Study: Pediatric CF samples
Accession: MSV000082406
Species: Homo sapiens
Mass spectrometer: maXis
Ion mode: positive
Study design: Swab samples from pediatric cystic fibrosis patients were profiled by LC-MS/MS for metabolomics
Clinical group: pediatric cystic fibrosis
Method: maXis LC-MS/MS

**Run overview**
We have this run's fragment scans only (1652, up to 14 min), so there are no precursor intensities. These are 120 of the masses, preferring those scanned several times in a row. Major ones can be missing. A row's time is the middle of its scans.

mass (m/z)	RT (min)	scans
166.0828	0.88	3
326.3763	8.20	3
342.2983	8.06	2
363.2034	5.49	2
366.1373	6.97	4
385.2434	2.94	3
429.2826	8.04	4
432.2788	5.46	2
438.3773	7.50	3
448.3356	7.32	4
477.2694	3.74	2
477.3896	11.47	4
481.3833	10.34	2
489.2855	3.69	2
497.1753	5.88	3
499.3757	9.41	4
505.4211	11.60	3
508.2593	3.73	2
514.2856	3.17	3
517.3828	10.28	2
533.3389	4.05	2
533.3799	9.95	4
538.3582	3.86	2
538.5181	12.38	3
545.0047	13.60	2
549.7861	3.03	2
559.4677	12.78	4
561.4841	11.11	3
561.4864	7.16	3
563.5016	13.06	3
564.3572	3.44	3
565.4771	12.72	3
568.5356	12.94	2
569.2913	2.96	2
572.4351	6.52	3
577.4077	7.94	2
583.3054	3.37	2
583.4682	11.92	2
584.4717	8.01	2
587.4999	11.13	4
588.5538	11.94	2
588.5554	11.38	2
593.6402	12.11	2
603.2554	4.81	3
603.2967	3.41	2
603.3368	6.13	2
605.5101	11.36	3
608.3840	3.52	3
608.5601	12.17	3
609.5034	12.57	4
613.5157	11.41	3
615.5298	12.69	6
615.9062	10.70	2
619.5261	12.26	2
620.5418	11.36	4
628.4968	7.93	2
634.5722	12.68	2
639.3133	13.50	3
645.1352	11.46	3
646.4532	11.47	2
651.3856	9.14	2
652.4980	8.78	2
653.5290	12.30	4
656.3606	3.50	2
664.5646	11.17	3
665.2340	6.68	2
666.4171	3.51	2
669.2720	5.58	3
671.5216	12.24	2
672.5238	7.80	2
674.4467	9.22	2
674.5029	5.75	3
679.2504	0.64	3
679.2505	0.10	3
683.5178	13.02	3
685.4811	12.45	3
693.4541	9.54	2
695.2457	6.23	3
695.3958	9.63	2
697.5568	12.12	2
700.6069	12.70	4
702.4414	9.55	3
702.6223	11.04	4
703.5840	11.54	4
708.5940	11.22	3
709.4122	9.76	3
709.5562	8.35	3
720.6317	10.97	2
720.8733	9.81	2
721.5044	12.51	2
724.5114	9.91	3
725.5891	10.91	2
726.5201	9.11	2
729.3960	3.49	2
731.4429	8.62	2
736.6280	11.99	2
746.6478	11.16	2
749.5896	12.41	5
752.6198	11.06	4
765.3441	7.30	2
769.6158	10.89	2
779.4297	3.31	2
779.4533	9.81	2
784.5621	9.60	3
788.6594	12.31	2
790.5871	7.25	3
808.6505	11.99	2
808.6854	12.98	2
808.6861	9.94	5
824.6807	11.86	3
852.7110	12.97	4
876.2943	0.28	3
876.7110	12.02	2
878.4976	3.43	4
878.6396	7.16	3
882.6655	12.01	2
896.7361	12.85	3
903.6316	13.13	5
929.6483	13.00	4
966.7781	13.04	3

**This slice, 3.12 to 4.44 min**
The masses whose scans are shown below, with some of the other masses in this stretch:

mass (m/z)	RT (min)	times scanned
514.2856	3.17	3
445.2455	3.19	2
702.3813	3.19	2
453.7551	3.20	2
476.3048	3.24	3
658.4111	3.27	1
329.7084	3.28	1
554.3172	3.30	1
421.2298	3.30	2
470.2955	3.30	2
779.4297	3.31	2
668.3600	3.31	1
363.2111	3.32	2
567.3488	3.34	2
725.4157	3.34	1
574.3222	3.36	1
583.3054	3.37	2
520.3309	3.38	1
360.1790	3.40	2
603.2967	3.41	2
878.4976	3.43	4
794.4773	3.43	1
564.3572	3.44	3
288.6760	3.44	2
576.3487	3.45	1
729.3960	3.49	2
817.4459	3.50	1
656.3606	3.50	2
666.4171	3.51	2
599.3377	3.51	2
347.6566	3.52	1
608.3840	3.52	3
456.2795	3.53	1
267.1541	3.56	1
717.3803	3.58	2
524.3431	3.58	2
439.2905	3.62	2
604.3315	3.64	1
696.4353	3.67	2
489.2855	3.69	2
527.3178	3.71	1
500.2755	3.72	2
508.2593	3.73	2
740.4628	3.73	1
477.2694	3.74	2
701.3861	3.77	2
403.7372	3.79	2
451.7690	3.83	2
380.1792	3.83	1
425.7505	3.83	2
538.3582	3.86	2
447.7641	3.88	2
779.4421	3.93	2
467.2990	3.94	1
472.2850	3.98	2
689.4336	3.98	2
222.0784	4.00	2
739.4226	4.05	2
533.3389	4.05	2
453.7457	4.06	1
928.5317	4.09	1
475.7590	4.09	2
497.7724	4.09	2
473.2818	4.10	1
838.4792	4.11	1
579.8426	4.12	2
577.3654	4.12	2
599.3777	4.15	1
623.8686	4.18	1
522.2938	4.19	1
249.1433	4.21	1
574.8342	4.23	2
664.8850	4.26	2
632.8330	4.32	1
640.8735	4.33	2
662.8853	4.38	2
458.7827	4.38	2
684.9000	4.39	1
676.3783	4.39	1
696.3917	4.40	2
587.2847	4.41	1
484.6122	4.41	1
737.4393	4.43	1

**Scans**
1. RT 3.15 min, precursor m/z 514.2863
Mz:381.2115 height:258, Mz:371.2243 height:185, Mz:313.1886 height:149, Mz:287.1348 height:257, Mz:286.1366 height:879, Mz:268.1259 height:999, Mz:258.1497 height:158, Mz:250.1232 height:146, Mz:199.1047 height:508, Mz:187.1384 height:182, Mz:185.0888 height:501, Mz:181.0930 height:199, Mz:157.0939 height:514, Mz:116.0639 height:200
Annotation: C23H40N5O8+; most likely C23H39N5O8 as [M+H]+. No structure assigned. Confidence 0.93. Likely class: Polypeptides. A better scan would help confirm this.

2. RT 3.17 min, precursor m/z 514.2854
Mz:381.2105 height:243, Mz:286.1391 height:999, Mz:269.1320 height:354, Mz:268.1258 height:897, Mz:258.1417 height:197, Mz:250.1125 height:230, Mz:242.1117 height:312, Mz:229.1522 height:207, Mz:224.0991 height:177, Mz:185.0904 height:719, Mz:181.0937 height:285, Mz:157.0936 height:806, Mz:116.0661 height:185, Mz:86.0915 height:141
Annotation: Fragment formulas: 381.2105 C18H29N4O5+, 286.1391 C12H20N3O5+, 250.1125 C7H16N5O5+, 242.1117 C10H16N3O4+. C23H40N5O8+; most likely C23H39N5O8 as [M+H]+. No structure assigned. Confidence 0.96. Likely class: Polypeptides.
Chance of each structure for C23H39N5O8 [M+H]+:
- CCC(C)C(NC(=O)C(NC(=O)C1CCCN1C(=O)C(N)CO)C(C)O)C(=O)N1CCCC1C(=O)O (in silico) 0.07
- CC(C)CC(NC(=O)C(NC(=O)C1CCCN1C(=O)C(N)CO)C(C)O)C(=O)N1CCCC1C(=O)O (in silico) 0.04
- none of these 0.89

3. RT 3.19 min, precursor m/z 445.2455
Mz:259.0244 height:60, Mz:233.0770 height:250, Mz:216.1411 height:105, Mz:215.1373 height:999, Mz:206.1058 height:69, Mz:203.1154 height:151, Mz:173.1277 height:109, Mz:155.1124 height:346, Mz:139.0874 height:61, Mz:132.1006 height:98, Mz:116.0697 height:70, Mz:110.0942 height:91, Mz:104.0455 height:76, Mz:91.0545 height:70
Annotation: Small ions: 116.0697 C5H10NO2+, 91.0545 C7H7+.

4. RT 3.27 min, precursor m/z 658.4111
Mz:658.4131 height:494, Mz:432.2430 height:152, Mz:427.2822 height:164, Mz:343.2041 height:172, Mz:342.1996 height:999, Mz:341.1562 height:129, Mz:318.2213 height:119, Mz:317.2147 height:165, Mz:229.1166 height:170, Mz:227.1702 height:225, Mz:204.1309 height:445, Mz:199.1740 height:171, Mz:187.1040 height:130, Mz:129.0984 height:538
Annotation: Peaks explained: 432.2430 C18H34N5O7+, 318.2213 C23H28N+. Ion formula probably C30H56N7O9+.

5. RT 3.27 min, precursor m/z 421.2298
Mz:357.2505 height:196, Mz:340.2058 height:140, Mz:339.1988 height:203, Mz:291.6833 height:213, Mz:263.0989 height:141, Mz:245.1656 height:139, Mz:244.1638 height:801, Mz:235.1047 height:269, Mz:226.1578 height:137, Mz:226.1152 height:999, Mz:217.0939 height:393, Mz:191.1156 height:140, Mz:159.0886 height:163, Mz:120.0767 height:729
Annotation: No annotation.

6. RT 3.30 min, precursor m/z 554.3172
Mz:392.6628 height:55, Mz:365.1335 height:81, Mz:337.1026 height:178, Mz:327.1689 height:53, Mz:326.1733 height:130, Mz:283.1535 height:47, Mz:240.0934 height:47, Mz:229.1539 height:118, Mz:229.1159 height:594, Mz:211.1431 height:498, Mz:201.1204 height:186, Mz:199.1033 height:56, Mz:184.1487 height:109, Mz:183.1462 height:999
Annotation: Ion formula probably C26H44N5O8+.

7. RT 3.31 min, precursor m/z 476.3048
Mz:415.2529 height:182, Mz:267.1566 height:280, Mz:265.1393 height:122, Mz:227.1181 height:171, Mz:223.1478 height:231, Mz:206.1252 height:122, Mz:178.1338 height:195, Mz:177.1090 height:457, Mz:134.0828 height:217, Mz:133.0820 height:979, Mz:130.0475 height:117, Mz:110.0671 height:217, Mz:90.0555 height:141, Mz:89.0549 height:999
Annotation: Ion formula probably C20H46NO11+. A better scan would help confirm this. Some main peaks are unassigned, so the spectrum may be mixed.

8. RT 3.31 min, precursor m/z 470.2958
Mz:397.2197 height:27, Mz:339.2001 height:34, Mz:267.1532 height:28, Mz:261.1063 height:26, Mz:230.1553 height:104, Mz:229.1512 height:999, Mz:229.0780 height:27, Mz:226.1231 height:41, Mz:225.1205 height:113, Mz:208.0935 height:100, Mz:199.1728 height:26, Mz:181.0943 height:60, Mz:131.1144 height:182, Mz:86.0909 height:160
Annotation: Ion formula probably C22H40N5O6+.

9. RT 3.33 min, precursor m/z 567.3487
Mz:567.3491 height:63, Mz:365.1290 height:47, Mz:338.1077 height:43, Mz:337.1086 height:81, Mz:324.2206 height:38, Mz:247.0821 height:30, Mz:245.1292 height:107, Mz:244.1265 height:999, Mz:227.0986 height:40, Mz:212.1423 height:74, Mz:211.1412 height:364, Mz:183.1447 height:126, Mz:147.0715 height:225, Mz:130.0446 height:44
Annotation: Fragment formulas: 338.1077 C13H16N5O6+, 227.0986 C5H15N4O6+. C27H47N6O7+; most likely C27H46N6O7 as [M+H]+. No structure assigned. Confidence 0.96.
Chance of each structure for C27H46N6O7 [M+H]+:
- CCC(C)C(NC(=O)C1CCCN1)C(=O)NC(CC(C)C)C(=O)N1CCCC1C(=O)NC(CCC(N)=O)C(=O)O (in silico) 0.09
- CC(C)CC(N)C(=O)N1CCCC1C(=O)NC(CC(C)C)C(=O)N1CCCC1C(=O)NC(CCC(N)=O)C(=O)O (in silico) 0.03
- none of these 0.88

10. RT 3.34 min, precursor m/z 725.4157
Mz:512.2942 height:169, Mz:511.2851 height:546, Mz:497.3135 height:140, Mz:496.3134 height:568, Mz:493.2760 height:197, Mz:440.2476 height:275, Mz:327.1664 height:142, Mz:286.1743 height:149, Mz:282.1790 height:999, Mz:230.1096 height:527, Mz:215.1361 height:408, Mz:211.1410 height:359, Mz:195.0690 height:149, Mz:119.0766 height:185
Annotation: Peaks explained: 512.2942 C25H42N3O8+, 511.2851 C23H39N6O7+. C33H57N8O10+; most likely C33H56N8O10 as [M+H]+. No structure assigned. Confidence 0.74.

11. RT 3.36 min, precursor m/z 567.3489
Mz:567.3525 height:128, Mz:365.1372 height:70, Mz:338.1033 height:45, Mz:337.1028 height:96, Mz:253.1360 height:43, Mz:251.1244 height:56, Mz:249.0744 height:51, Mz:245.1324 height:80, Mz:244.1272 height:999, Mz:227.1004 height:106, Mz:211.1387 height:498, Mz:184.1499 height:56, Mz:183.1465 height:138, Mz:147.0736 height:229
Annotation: Peaks explained: 337.1028 C15H17N2O7+, 249.0744 C13H13O5+, 211.1387 C6H19N4O4+. Ion formula probably C27H47N6O7+. Confidence 0.58.

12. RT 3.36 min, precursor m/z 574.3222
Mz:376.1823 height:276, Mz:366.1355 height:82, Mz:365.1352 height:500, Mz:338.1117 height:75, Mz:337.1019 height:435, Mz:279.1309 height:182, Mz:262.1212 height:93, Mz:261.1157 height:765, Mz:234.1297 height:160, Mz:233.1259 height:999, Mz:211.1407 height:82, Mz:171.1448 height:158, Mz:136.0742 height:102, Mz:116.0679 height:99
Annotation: Peaks explained: 376.1823 C14H26N5O7+, 365.1352 C17H21N2O7+, 337.1019 C15H17N2O7+. C29H44N5O7+; most likely C29H43N5O7 as [M+H]+. No structure assigned. Confidence 0.94. Likely class: Polypeptides.
Chance of each structure for C29H43N5O7 [M+H]+:
- CC(C)C(N)C(=O)NC(C(=O)N1CCCC1C(=O)NC(Cc1ccc(O)cc1)C(=O)N1CCCC1C(=O)O)C(C)C (in silico) 0.22
- none of these 0.78

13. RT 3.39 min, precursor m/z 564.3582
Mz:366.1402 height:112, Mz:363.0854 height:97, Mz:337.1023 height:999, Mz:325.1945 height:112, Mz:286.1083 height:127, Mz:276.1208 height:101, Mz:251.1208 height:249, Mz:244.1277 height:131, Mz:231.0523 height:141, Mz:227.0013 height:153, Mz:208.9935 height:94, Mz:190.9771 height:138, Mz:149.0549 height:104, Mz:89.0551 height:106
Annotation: Ion formula probably C24H54NO13+. A better scan would help confirm this. Some main peaks are unassigned, so the spectrum may be mixed.

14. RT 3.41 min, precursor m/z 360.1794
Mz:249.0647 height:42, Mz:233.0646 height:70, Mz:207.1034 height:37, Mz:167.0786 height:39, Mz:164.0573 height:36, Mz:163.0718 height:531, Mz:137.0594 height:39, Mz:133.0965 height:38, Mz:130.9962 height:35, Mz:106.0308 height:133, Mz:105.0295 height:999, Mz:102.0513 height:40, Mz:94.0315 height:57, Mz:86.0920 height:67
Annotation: Ion formula probably C20H26NO5+. Some main peaks are unassigned, so the spectrum may be mixed.

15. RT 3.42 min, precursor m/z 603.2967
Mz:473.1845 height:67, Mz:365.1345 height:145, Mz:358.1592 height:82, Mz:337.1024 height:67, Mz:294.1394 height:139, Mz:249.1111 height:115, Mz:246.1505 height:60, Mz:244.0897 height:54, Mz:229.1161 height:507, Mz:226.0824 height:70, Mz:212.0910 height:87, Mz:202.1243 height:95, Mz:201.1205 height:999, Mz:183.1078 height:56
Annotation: Assigned product ions: 365.1345 C17H21N2O7+, 294.1394 C9H20N5O6+, 249.1111 C14H17O4+. Ion formula probably C25H43N6O11+. Confidence 0.58.
Chance of each structure for C25H42N6O11 [M+H]+:
- CC(NC(=O)C(C)NC(=O)C(CC(=O)O)NC(=O)C(NC(=O)C(CCC(=O)O)NC(=O)C(N)C(C)C)C(C)C)C(=O)O 0.19
- CC(C)CC(NC(=O)C(CCC(=O)O)NC(=O)C(N)CC(N)=O)C(=O)NC(CCC(=O)O)C(=O)NC(C(=O)O)C(C)C 0.04
- none of these 0.77

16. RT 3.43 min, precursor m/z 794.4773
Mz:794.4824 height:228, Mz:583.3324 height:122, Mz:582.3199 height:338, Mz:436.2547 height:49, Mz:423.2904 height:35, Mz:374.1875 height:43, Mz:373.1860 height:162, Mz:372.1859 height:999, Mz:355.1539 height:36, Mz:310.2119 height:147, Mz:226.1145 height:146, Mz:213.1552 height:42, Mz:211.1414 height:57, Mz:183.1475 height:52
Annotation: Assigned product ions: 583.3324 C28H47N4O9+, 310.2119 C16H28N3O3+. C37H64N9O10+; most likely C37H63N9O10 as [M+H]+. No structure assigned. Confidence 0.95. Likely class: Polypeptides.
Chance of each structure for C37H63N9O10 [M+H]+:
- CCC(C)C(NC(=O)C1CCCN1C(=O)C(CC(C)C)NC(=O)C(N)C(C)C)C(=O)N1CCCC1C(=O)NC(CCC(N)=O)C(=O)NC(CCC(N)=O)C(=O)O 0.28
- CCC(C)C(NC(=O)C(N)C(C)C)C(=O)N1CCCC1C(=O)NC(C(=O)N1CCCC1C(=O)NC(CCC(N)=O)C(=O)NC(CCC(N)=O)C(=O)O)C(C)CC (in silico) 0.04
- none of these 0.68

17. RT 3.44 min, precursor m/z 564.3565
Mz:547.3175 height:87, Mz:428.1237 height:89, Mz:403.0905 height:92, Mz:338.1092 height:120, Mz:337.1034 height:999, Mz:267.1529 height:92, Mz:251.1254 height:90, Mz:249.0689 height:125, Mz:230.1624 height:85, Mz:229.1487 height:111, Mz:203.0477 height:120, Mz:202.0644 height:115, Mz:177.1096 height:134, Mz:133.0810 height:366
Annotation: Ion formula C24H54NO13+; adduct and structure open. A better scan would help confirm this. Some main peaks are unassigned, so the spectrum may be mixed.

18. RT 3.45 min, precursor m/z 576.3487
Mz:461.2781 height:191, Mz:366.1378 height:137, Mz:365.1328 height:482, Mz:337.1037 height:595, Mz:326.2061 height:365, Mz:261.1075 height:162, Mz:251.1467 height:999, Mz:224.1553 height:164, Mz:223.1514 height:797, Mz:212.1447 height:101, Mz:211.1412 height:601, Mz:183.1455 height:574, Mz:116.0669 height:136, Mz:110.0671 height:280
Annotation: C28H46N7O6+; most likely C28H45N7O6 as [M+H]+. No structure assigned. Confidence 0.94. Likely class: Polypeptides.
Chance of each structure for C28H45N7O6 [M+H]+:
- CC(C)CC(NC(=O)C1CCCN1C(=O)C(CC(C)C)NC(=O)C(N)Cc1cnc[nH]1)C(=O)N1CCCC1C(=O)O 0.13
- CCC(C)C(NC(=O)C1CCCN1C(=O)C(NC(=O)C(N)Cc1cnc[nH]1)C(C)CC)C(=O)N1CCCC1C(=O)O (in silico) 0.04
- CCC(C)C(NC(=O)C(N)Cc1cnc[nH]1)C(=O)N1CCCC1C(=O)NC(CC(C)C)C(=O)N1CCCC1C(=O)O (in silico) 0.03
- none of these 0.80

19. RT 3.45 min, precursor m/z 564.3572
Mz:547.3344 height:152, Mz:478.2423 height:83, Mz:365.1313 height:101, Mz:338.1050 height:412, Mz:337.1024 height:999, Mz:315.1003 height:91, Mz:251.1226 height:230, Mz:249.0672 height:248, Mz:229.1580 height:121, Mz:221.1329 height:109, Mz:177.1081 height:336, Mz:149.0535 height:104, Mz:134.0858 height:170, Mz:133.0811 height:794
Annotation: Ion formula C24H54NO13+; adduct and structure open. A better scan would help confirm this. Some main peaks are unassigned, so the spectrum may be mixed.

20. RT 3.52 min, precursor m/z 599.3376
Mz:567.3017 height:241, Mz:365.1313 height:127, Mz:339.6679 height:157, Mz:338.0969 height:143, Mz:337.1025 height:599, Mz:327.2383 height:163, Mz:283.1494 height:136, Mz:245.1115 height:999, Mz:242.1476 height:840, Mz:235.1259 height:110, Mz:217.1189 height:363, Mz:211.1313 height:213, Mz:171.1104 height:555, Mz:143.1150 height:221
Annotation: Ion formula probably C27H47N6O9+. A better scan would help confirm this. Confidence 0.80.

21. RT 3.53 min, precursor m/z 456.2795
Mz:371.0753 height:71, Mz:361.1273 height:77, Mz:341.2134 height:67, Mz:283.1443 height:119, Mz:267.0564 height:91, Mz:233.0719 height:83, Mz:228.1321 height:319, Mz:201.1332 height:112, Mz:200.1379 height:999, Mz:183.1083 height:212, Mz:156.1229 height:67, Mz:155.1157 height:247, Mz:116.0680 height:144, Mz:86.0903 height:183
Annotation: Fragment formulas: 201.1332 C8H17N4O2+, 200.1379 C9H18N3O2+, 183.1083 C4H15N4O4+. Ion formula probably C21H38N5O6+. Confidence 0.60.

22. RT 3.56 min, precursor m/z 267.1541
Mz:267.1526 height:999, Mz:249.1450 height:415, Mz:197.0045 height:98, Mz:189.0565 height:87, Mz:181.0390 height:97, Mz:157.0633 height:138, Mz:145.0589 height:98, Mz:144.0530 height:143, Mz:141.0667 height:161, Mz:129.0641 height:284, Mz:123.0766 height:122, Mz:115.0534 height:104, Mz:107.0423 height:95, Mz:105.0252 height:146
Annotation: No annotation.

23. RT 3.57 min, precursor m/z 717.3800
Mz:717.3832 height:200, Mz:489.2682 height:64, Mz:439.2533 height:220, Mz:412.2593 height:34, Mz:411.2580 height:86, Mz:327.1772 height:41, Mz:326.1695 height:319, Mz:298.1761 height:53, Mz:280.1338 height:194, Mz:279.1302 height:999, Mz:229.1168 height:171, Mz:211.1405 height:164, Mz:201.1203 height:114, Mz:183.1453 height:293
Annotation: Fragments: 326.1695 C15H24N3O5+, 298.1761 C14H24N3O4+, 229.1168 C10H17N2O4+, 211.1405 C6H19N4O4+. C35H53N6O10+; most likely C35H52N6O10 as [M+H]+. No structure assigned. Confidence 0.96.
Chance of each structure for C35H52N6O10 [M+H]+:
- CCC(C)C(NC(=O)C1CCCN1C(=O)C(CCC(=O)O)NC(=O)C(N)C(C)C)C(=O)N1CCCC1C(=O)NC(Cc1ccc(O)cc1)C(=O)O 0.44
- CC(C)CC(NC(=O)C1CCCN1C(=O)C(CCC(=O)O)NC(=O)C(N)C(C)C)C(=O)N1CCCC1C(=O)NC(Cc1ccc(O)cc1)C(=O)O 0.12
- none of these 0.44

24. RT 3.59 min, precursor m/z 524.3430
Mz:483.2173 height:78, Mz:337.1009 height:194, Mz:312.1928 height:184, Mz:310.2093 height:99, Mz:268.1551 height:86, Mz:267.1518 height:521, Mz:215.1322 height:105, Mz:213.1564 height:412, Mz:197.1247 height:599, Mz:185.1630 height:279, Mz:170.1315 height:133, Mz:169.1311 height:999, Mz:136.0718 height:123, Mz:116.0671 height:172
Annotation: Fragments: 197.1247 C5H17N4O4+, 136.0718 C3H10N3O3+. Ion formula probably C26H46N5O6+. Confidence 0.63.
Chance of each structure for C26H45N5O6 [M+H]+:
- CC(C)CC(NC(=O)C(N)C(C)C)C(=O)N1CCCC1C(=O)NC(C(=O)N1CCCC1C(=O)O)C(C)C 0.18
- none of these 0.82

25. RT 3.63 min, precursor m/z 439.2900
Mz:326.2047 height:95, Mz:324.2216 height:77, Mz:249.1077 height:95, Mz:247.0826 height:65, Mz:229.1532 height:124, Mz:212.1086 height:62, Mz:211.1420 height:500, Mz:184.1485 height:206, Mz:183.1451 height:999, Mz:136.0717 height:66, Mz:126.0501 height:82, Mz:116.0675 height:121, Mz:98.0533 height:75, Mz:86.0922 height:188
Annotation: Assigned product ions: 229.1532 C11H21N2O3+, 136.0717 C3H10N3O3+. Ion formula probably C22H39N4O5+. Some main peaks are unassigned, so the spectrum may be mixed.

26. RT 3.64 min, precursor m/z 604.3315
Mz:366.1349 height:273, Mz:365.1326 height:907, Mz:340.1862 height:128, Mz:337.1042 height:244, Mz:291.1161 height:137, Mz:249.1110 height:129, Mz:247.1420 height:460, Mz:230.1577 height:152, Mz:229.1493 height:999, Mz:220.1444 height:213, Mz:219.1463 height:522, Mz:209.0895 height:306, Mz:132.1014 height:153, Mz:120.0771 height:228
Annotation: Peaks explained: 365.1326 C17H21N2O7+, 220.1444 C12H18N3O+, 132.1014 C6H14NO2+, 120.0771 C3H10N3O2+. Ion formula probably C30H46N5O8+. Confidence 0.60.

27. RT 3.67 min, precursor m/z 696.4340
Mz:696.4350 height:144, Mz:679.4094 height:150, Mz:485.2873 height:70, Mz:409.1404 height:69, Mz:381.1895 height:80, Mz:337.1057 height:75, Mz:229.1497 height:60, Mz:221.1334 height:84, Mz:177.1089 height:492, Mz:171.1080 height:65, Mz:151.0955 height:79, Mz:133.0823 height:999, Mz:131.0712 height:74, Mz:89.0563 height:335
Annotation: Losses from the precursor: NH3 to 679.4094. Ion formula probably C30H66NO16+. A better scan would help confirm this. Some main peaks are unassigned, so the spectrum may be mixed.

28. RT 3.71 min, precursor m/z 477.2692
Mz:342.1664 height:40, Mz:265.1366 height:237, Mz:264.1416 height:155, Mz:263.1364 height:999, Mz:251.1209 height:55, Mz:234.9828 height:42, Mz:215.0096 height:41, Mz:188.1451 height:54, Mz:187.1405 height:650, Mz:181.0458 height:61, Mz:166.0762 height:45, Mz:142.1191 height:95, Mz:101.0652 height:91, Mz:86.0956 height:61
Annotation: Assigned ions: 342.1664 C15H24N3O6+, 181.0458 C4H9N2O6+, 86.0956 C5H12N+. Ion formula probably C24H37N4O6+.

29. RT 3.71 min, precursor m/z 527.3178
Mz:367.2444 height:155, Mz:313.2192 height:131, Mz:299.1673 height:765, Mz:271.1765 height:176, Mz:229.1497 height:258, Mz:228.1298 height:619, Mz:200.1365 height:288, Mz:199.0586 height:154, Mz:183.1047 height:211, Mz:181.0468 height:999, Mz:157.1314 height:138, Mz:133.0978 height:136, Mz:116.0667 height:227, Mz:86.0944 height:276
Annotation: Fragment formulas: 299.1673 C8H23N6O6+, 228.1298 C5H18N5O5+. Ion formula probably C24H43N6O7+. Confidence 0.58.

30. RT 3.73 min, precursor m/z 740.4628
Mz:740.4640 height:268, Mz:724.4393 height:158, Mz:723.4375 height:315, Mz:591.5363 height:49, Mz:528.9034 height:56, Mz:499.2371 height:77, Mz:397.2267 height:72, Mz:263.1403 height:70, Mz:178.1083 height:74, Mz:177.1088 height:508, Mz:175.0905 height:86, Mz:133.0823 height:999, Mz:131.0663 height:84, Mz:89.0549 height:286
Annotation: Losses from the precursor: NH3 to 723.4375. Ion formula probably C32H70NO17+. A better scan would help confirm this. Some main peaks are unassigned, so the spectrum may be mixed.

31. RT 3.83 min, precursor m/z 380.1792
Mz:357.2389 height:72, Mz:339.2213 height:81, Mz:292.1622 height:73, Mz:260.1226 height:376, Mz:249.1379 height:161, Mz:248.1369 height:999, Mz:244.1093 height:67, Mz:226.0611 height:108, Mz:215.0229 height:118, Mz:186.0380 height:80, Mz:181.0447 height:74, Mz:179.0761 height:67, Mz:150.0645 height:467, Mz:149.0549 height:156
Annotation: Losses from the precursor: C5H8O4 to 248.1369. C18H26N3O6+; most likely C18H25N3O6 as [M+H]+. No structure assigned. A better scan would help confirm this. Confidence 0.76.
Chance of each structure for C18H25N3O6 [M+H]+:
- CCCCCC(=O)Cc1cnc2ccn(C3OC(CO)C(O)C3O)c(=O)n12 0.30
- none of these 0.70

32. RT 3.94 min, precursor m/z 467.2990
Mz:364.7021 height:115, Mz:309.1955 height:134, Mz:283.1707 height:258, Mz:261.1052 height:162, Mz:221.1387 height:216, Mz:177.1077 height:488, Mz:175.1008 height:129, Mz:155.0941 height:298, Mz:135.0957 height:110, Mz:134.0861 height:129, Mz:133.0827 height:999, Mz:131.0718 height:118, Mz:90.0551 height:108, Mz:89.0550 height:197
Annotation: Ion formula probably C26H43O7+. A better scan would help confirm this. Some main peaks are unassigned, so the spectrum may be mixed.

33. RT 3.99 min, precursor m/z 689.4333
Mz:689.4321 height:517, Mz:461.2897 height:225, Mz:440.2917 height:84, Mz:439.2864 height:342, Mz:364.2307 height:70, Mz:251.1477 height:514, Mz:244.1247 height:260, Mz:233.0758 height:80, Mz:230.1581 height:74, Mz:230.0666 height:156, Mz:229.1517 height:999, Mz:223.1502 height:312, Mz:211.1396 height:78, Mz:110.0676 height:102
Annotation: C34H57N8O7+; most likely C34H56N8O7 as [M+H]+. No structure assigned. Confidence 0.93.
Chance of each structure for C34H56N8O7 [M+H]+:
- CC(C)CC(NC(=O)C1CCCN1C(=O)C(CC(C)C)NC(=O)C1CCCN1C(=O)C(CC(C)C)NC(=O)C(N)Cc1cnc[nH]1)C(=O)O 0.28
- none of these 0.72

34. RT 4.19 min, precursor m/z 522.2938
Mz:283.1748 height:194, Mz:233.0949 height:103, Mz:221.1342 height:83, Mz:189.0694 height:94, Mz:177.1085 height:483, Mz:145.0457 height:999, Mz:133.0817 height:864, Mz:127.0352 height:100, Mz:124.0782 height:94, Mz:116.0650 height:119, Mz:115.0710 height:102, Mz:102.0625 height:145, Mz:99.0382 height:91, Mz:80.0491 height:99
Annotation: Small ions: 80.0491 C5H6N+.

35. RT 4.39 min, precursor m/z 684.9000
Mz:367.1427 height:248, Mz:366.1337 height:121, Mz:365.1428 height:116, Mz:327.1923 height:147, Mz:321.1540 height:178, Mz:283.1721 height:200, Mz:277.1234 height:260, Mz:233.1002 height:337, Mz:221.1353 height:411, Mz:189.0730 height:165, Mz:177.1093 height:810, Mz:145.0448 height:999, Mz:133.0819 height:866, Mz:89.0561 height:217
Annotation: Unknown.

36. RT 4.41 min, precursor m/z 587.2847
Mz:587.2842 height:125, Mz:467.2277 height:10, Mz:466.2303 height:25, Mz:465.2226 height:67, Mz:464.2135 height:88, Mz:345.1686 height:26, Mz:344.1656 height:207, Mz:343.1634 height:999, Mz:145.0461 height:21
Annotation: C33H39N4O6+; most likely C33H38N4O6 as [M+H]+. No structure assigned. Confidence 0.97. Likely class: Tetrapyrroles and derivatives.
Chance of each structure for C33H38N4O6 [M+H]+:
- C=CC1=C(C)C(Cc2[nH]c(C=C3N=C(CC4NC(=O)C(C)=C4C=C)C(C)=C3CCC(=O)O)c(CCC(=O)O)c2C)NC1=O (in silico) 0.13
- none of these 0.87

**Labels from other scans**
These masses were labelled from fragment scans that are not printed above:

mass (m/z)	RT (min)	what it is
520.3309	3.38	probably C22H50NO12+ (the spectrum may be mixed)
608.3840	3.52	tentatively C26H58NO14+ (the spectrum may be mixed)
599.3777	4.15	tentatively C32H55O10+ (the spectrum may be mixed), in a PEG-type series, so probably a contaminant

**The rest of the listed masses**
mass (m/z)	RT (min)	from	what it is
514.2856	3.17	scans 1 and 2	probably C23H39N5O8 [M+H]+
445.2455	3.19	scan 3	unknown
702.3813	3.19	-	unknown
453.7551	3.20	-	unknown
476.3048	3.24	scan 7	tentatively C20H46NO11+ (the spectrum may be mixed)
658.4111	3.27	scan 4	tentatively C30H56N7O9+
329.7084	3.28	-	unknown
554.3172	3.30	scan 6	tentatively C26H44N5O8+
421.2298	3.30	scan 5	unknown
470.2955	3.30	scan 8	tentatively C22H40N5O6+
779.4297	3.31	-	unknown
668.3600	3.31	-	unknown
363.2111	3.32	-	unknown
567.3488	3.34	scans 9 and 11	probably C27H46N6O7 [M+H]+
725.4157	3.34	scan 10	probably C33H56N8O10 [M+H]+
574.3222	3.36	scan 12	probably C29H43N5O7 [M+H]+
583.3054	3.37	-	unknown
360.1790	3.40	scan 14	tentatively C20H26NO5+ (the spectrum may be mixed)
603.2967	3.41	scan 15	tentatively C25H43N6O11+
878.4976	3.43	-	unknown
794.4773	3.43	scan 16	probably C37H63N9O10 [M+H]+
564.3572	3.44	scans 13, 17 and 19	tentatively C24H54NO13+ (the spectrum may be mixed)
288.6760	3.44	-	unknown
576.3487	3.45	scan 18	probably C28H45N7O6 [M+H]+
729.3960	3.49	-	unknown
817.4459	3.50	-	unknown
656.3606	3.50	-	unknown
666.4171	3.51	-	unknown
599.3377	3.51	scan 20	tentatively C27H47N6O9+
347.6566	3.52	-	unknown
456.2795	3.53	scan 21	tentatively C21H38N5O6+
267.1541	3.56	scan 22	unknown
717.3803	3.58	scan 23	probably C35H52N6O10 [M+H]+
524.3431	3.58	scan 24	tentatively C26H46N5O6+
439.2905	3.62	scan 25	tentatively C22H39N4O5+ (the spectrum may be mixed)
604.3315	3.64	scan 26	tentatively C30H46N5O8+
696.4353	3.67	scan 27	tentatively C30H66NO16+ (the spectrum may be mixed)
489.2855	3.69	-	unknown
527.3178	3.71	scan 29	tentatively C24H43N6O7+
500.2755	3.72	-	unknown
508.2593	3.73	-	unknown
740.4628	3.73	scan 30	tentatively C32H70NO17+ (the spectrum may be mixed)
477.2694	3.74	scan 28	tentatively C24H37N4O6+
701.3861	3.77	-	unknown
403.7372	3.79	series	probably an ethoxylated polymer, in a series 44.026 Da apart in neutral mass
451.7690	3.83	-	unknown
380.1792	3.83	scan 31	probably C18H25N3O6 [M+H]+
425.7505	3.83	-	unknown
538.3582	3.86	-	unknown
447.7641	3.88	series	probably an ethoxylated polymer, in a series 44.026 Da apart in neutral mass
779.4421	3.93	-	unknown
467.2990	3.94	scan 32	tentatively C26H43O7+ (the spectrum may be mixed)
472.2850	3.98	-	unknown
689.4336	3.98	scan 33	probably C34H56N8O7 [M+H]+
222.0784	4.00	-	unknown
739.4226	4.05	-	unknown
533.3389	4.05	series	probably an ethoxylated polymer, in a series 44.026 Da apart in neutral mass
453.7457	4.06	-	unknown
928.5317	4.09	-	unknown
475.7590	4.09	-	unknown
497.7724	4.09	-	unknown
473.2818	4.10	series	probably an ethoxylated polymer, in a series 44.026 Da apart in neutral mass
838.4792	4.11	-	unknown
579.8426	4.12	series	probably an ethoxylated polymer, in a series 44.026 Da apart in neutral mass
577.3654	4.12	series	probably an ethoxylated polymer, in a series 44.026 Da apart in neutral mass
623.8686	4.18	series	probably an ethoxylated polymer, in a series 44.026 Da apart in neutral mass
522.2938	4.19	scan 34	unknown
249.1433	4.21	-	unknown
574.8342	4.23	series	probably an ethoxylated polymer, in a series 44.026 Da apart in neutral mass
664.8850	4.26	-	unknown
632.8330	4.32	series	probably an ethoxylated polymer, in a series 44.026 Da apart in neutral mass
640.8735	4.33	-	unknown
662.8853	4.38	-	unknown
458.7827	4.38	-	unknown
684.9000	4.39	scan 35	unknown
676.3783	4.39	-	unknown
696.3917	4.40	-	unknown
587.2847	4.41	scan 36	probably C33H38N4O6 [M+H]+
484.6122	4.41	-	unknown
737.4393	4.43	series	probably an ethoxylated polymer, in a series 44.026 Da apart in neutral mass